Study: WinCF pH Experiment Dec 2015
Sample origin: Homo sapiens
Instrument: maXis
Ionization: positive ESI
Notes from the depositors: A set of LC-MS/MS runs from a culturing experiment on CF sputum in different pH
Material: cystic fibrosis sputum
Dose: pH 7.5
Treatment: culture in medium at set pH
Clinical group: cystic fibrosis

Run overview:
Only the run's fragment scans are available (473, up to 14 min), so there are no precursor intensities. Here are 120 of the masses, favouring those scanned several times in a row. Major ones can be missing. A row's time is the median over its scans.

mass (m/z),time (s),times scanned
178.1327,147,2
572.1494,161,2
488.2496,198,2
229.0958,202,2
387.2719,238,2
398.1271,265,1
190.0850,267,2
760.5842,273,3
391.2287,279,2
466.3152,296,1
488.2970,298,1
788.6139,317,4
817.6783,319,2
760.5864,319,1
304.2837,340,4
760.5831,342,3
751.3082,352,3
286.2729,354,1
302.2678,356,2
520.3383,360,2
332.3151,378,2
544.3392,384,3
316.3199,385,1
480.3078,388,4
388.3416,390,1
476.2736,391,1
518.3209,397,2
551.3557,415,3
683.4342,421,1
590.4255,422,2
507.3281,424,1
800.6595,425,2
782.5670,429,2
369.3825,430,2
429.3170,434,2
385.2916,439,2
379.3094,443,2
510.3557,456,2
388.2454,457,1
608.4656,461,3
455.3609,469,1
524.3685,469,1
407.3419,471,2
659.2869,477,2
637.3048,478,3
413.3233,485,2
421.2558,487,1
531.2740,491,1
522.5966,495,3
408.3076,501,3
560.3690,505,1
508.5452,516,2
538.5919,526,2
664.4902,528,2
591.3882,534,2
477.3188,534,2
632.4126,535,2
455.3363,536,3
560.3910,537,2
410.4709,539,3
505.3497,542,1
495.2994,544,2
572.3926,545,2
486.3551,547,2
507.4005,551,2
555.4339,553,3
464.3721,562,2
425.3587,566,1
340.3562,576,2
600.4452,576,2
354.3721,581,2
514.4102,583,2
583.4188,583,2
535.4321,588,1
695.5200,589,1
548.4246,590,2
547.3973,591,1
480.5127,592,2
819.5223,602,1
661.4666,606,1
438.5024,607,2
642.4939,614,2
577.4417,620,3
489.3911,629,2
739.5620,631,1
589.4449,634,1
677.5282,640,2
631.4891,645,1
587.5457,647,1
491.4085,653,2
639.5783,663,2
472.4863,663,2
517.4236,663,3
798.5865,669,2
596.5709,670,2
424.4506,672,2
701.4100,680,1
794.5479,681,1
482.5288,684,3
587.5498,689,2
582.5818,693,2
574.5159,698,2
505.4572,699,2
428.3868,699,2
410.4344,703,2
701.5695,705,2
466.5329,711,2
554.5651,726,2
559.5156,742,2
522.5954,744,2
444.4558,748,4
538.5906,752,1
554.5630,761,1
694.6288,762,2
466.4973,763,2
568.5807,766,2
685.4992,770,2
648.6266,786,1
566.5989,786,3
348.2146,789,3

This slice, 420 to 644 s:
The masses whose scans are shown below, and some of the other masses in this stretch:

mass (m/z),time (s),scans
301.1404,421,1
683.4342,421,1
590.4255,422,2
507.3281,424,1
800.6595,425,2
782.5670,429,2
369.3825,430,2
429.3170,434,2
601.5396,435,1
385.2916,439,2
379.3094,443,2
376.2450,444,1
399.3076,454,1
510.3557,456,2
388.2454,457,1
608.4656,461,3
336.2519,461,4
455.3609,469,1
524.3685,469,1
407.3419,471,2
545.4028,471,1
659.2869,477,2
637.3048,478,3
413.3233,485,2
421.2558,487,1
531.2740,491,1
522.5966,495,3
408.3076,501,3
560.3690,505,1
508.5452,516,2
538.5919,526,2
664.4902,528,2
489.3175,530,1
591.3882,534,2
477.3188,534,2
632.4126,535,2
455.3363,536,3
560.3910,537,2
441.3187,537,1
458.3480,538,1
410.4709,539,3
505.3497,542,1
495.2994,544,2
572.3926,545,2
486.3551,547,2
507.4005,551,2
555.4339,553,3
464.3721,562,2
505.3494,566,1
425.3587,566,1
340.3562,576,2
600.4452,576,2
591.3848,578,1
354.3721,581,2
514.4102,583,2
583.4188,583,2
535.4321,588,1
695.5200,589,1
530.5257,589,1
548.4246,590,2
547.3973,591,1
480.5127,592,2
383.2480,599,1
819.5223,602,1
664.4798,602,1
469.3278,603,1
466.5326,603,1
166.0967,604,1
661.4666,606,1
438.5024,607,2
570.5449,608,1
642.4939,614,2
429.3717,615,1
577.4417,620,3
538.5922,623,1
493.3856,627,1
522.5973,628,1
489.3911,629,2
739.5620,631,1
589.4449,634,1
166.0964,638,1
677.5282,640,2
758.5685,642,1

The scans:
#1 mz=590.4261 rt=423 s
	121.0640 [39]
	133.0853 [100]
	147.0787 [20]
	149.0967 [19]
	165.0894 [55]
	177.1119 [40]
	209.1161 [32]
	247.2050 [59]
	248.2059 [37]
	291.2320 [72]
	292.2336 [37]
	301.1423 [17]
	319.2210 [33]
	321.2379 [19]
Tentatively CCCCCCCCCc1ccc(OCCOCCOCCOCCOCCOCCOCCOCCO)cc1 (C31H56O9, [M+NH4]+). This scan alone may not settle the call. (p = 0.61).
Candidates for C31H56O9 [M+NH4]+, with the chance of each:
  CCCCCCCCCc1ccc(OCCOCCOCCOCCOCCOCCOCCOCCO)cc1 61%
  none of these 39%

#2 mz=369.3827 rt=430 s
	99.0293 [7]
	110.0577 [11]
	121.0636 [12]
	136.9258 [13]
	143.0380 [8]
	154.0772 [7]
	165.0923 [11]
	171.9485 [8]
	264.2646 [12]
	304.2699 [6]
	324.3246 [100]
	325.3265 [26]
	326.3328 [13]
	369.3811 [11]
Tentative composition C23H49N2O+. (p = 0.69).
Candidates for C23H48N2O [M+H]+, with the chance of each:
  Stearamidopropyl dimethylamine, CCCCCCCCCCCCCCCCCC(=O)NCCCN(C)C 32%
  N-[3-(dimethylamino)propyl]-16-methylheptadecanamide, CC(C)CCCCCCCCCCCCCCC(=O)NCCCN(C)C 12%
  N-[1-(dimethylamino)propan-2-yl]octadecanamide, CCCCCCCCCCCCCCCCCC(=O)NC(C)CN(C)C 3%
  none of these 53%

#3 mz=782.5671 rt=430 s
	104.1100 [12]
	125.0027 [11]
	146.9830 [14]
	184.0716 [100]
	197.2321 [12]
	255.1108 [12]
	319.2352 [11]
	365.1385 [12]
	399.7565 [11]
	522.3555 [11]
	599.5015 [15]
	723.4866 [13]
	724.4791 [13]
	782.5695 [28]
Likely the lipid PC 36:4 (C44H80NO8P, [M+H]+). (p = 0.75)

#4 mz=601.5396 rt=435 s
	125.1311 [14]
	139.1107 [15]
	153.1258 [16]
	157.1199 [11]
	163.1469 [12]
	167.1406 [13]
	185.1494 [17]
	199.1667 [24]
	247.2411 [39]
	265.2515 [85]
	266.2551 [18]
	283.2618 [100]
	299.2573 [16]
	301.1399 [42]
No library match. No confident formula. Small ions: 163.1469 C12H19+, 125.1311 C9H17+.

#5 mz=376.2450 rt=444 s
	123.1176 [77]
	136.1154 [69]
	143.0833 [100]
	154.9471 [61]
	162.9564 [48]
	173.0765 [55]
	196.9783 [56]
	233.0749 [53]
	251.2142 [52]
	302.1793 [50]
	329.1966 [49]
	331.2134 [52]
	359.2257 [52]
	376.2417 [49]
Tentative composition C22H34NO4+. Some main peaks are unassigned, so the spectrum may be mixed.

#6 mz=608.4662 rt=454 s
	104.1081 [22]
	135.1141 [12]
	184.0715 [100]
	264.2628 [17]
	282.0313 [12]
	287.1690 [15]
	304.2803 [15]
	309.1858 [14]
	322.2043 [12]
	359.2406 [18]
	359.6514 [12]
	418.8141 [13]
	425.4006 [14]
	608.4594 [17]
Tentative composition C32H67NO7P+. This scan alone may not settle the call.

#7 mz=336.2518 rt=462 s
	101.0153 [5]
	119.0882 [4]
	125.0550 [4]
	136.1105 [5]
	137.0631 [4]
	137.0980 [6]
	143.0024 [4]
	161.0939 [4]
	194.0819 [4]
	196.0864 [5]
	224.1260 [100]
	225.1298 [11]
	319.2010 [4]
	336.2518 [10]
Likely formula C20H33NO3 ([M+H]+, ion C20H34NO3+). (p = 0.84)

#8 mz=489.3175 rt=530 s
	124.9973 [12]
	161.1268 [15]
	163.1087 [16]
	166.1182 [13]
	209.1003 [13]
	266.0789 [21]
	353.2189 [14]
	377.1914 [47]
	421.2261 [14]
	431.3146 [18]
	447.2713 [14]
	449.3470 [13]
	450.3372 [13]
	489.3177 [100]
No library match. No confident formula. Precursor loses C3H6 to 447.2713.

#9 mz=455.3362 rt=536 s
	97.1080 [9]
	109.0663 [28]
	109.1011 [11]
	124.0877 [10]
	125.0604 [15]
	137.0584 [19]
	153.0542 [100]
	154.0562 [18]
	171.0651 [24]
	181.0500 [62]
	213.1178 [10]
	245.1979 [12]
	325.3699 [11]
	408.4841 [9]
Tentative composition C27H43N4O2+. This scan alone may not settle the call.

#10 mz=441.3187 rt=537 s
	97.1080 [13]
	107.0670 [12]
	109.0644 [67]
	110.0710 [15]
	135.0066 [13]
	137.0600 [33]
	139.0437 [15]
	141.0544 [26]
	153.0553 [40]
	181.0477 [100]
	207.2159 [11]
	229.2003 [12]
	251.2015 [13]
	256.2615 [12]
Tentative composition C25H45O6+.

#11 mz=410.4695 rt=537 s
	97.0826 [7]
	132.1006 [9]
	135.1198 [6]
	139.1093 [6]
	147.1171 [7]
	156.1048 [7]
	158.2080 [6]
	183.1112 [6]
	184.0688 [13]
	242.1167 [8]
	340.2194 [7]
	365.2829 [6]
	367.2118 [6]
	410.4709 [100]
Tentative composition C28H60N+.

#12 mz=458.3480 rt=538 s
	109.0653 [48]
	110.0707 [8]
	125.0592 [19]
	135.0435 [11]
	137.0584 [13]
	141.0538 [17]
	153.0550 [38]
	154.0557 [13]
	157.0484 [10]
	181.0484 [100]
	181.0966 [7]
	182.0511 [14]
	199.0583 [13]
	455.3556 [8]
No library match. No confident formula. Small ions: 109.0653 C7H9O+.

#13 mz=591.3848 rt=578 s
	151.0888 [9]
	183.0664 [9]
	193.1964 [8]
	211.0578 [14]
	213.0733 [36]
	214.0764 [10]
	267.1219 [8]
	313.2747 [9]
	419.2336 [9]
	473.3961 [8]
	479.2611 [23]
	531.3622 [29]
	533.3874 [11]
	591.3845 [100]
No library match. No confident formula. Precursor loses C2H4O2 to 531.3622.

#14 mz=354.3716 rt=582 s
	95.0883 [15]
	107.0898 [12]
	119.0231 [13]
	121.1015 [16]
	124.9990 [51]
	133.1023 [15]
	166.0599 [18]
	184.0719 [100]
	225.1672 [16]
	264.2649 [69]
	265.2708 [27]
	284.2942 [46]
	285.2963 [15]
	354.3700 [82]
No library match. No confident formula. Small ions: 121.1015 C9H13+.

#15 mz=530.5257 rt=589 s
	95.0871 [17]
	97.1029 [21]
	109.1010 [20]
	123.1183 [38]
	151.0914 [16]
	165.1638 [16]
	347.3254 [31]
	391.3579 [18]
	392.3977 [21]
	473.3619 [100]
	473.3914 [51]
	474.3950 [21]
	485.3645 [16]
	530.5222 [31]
Tentative composition C36H68NO+. This scan alone may not settle the call. Some main peaks are unassigned, so the spectrum may be mixed.

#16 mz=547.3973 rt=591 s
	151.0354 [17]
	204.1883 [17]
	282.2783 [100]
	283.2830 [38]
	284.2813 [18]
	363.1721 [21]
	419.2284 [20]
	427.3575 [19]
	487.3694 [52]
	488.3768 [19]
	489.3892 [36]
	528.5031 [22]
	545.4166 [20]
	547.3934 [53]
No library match. No confident formula.

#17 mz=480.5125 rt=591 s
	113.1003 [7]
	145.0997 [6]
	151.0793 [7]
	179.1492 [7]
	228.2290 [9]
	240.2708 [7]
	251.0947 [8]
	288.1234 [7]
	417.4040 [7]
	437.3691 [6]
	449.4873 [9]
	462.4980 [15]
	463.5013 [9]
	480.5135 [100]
Tentative composition C32H66NO+.

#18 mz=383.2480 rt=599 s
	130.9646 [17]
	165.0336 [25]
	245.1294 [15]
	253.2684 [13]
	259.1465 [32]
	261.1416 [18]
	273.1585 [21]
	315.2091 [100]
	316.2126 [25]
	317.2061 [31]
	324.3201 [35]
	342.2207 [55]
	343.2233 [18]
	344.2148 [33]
Tentative composition C27H31N2+. This scan alone may not settle the call. Some main peaks are unassigned, so the spectrum may be mixed.

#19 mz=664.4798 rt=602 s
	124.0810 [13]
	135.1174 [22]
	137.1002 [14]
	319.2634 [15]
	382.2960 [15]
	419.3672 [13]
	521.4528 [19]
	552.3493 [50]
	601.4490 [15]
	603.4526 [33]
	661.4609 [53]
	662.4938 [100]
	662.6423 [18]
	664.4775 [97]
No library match. No confident formula. Small ions: 135.1174 C10H15+.

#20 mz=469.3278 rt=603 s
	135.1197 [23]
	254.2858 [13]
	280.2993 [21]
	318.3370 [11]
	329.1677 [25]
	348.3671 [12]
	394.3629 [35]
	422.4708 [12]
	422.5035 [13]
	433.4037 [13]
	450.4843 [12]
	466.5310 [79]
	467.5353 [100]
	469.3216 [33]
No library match. No confident formula.

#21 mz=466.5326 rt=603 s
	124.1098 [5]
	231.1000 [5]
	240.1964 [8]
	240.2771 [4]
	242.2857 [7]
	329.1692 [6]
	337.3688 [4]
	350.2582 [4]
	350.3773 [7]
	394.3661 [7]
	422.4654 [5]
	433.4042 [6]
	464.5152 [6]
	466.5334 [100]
Tentative composition C32H68N+.

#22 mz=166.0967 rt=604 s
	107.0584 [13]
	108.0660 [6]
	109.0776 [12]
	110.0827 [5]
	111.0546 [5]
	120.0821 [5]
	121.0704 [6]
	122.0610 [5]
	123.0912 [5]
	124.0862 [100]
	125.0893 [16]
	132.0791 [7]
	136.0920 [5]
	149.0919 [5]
Likely formula C8H11N3O ([M+H]+, ion C8H12N3O+). This scan alone may not settle the call. (p = 0.86)

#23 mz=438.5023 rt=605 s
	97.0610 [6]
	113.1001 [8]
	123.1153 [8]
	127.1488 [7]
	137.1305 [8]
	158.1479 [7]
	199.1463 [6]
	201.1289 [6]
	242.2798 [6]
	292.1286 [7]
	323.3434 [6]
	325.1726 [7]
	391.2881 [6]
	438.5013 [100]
Tentative composition C30H64N+. This scan alone may not settle the call.

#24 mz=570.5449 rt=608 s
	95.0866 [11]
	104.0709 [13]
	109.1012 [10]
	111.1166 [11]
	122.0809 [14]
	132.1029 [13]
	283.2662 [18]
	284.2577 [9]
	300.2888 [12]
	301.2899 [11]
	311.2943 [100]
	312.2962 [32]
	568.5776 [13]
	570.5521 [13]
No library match. No confident formula. Small ions: 122.0809 C4H12NO3+, 111.1166 C8H15+, 109.1012 C8H13+, 104.0709 C4H10NO2+.

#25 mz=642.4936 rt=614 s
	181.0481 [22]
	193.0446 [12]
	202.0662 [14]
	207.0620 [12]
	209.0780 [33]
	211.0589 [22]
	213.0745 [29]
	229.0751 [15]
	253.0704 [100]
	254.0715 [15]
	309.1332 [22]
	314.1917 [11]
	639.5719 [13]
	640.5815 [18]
Likely formula C36H64O8 ([M+NH4]+, ion C36H68NO8+). (p = 0.74)

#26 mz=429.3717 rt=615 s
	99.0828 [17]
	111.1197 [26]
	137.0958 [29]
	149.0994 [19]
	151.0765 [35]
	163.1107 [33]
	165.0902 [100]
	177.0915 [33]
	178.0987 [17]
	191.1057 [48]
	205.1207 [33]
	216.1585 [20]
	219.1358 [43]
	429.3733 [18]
Tentative composition C29H49O2+. This scan alone may not settle the call.

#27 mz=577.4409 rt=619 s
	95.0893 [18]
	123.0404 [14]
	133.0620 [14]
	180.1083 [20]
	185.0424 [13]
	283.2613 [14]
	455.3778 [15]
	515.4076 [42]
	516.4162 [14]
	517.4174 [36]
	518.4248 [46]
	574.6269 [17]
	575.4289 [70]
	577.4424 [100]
Tentative composition C35H61O6+. This scan alone may not settle the call. Some main peaks are unassigned, so the spectrum may be mixed.

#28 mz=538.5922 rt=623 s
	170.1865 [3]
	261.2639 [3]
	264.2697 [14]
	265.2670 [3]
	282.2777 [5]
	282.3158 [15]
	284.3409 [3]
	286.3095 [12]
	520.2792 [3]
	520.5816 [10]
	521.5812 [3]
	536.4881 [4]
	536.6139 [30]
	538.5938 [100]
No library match. No confident formula. Precursor loses H2O to 520.5816.

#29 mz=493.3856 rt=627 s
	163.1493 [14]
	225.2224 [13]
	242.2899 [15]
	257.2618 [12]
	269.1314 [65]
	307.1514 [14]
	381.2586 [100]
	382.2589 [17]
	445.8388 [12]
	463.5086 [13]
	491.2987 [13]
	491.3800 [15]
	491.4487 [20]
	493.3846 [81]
Tentative composition C30H53O5+.

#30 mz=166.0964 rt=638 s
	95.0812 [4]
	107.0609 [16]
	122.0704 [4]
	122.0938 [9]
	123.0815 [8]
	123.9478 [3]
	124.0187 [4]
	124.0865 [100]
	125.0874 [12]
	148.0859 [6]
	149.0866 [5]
Likely formula C8H11N3O ([M+H]+, ion C8H12N3O+). (p = 0.97)

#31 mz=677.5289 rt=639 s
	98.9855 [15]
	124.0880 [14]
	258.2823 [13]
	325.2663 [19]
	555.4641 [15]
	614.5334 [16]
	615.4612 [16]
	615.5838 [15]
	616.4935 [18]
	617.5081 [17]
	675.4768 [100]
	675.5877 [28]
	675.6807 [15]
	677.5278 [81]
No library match. No confident formula. Precursor loses C2H4O2 to 617.5081.

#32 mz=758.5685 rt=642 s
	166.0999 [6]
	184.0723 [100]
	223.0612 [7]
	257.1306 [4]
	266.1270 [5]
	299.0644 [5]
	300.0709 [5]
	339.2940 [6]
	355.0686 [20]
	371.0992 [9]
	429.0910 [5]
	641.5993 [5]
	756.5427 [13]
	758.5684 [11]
Fragments are those of a phosphatidylcholine. Mass fits PC 34:2, C42H80NO8P, as [M+H]+.

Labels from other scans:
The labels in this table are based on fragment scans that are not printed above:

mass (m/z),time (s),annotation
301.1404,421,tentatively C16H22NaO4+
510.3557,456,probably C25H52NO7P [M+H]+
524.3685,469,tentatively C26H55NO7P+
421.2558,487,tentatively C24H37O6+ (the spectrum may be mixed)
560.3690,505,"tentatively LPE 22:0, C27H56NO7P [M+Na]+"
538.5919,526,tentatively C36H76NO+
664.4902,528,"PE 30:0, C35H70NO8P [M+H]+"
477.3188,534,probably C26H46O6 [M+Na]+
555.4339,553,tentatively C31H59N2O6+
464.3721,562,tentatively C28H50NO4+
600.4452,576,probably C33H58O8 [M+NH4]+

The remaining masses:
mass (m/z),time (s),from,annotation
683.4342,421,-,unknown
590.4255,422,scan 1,"tentatively CCCCCCCCCc1ccc(OCCOCCOCCOCCOCCOCCOCCOCCO)cc1, C31H56O9 [M+NH4]+, usually a lab contaminant"
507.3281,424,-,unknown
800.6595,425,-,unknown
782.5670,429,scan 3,"likely PC 36:4, C44H80NO8P [M+H]+"
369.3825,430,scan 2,tentatively C23H49N2O+
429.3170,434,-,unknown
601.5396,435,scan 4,unknown
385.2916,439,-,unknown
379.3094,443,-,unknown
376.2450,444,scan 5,tentatively C22H34NO4+ (the spectrum may be mixed)
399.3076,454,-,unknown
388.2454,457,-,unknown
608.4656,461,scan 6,tentatively C32H67NO7P+
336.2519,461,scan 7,probably C20H33NO3 [M+H]+
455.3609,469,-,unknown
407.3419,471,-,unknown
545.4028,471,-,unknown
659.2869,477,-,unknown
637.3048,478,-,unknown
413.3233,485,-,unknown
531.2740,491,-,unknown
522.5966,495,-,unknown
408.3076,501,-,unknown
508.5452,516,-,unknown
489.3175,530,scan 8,unknown
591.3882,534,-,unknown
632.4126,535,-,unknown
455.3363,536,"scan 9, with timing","tentatively C27H43N4O2+, though it may just be [M+H]+ of the molecule that gives 477.3188 (C26H46O6)"
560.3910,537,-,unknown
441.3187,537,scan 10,tentatively C25H45O6+
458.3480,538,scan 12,unknown
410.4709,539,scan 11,tentatively C28H60N+
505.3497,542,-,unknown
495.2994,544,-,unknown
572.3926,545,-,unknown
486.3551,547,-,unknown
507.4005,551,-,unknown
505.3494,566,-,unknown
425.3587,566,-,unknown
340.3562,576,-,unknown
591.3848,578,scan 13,unknown
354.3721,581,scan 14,unknown
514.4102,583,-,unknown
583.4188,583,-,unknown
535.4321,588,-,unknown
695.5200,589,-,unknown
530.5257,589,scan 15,tentatively C36H68NO+ (the spectrum may be mixed)
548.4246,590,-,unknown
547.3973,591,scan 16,unknown
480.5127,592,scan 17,tentatively C32H66NO+
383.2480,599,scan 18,tentatively C27H31N2+ (the spectrum may be mixed)
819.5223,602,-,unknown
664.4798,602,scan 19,unknown
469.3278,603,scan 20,unknown
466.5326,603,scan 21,tentatively C32H68N+
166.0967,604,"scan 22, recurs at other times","probably C8H11N3O [M+H]+ (perhaps background, or a peak's tail)"
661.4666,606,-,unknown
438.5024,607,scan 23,tentatively C30H64N+
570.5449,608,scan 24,unknown
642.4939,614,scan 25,probably C36H64O8 [M+NH4]+
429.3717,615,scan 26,tentatively C29H49O2+
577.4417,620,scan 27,tentatively C35H61O6+ (the spectrum may be mixed)
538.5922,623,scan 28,unknown
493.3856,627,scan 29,tentatively C30H53O5+
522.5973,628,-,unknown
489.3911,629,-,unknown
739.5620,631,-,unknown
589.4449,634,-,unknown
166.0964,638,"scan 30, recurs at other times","probably C8H11N3O [M+H]+ (perhaps background, or a peak's tail)"
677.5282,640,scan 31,unknown
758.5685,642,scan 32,"PC 34:2, C42H80NO8P [M+H]+"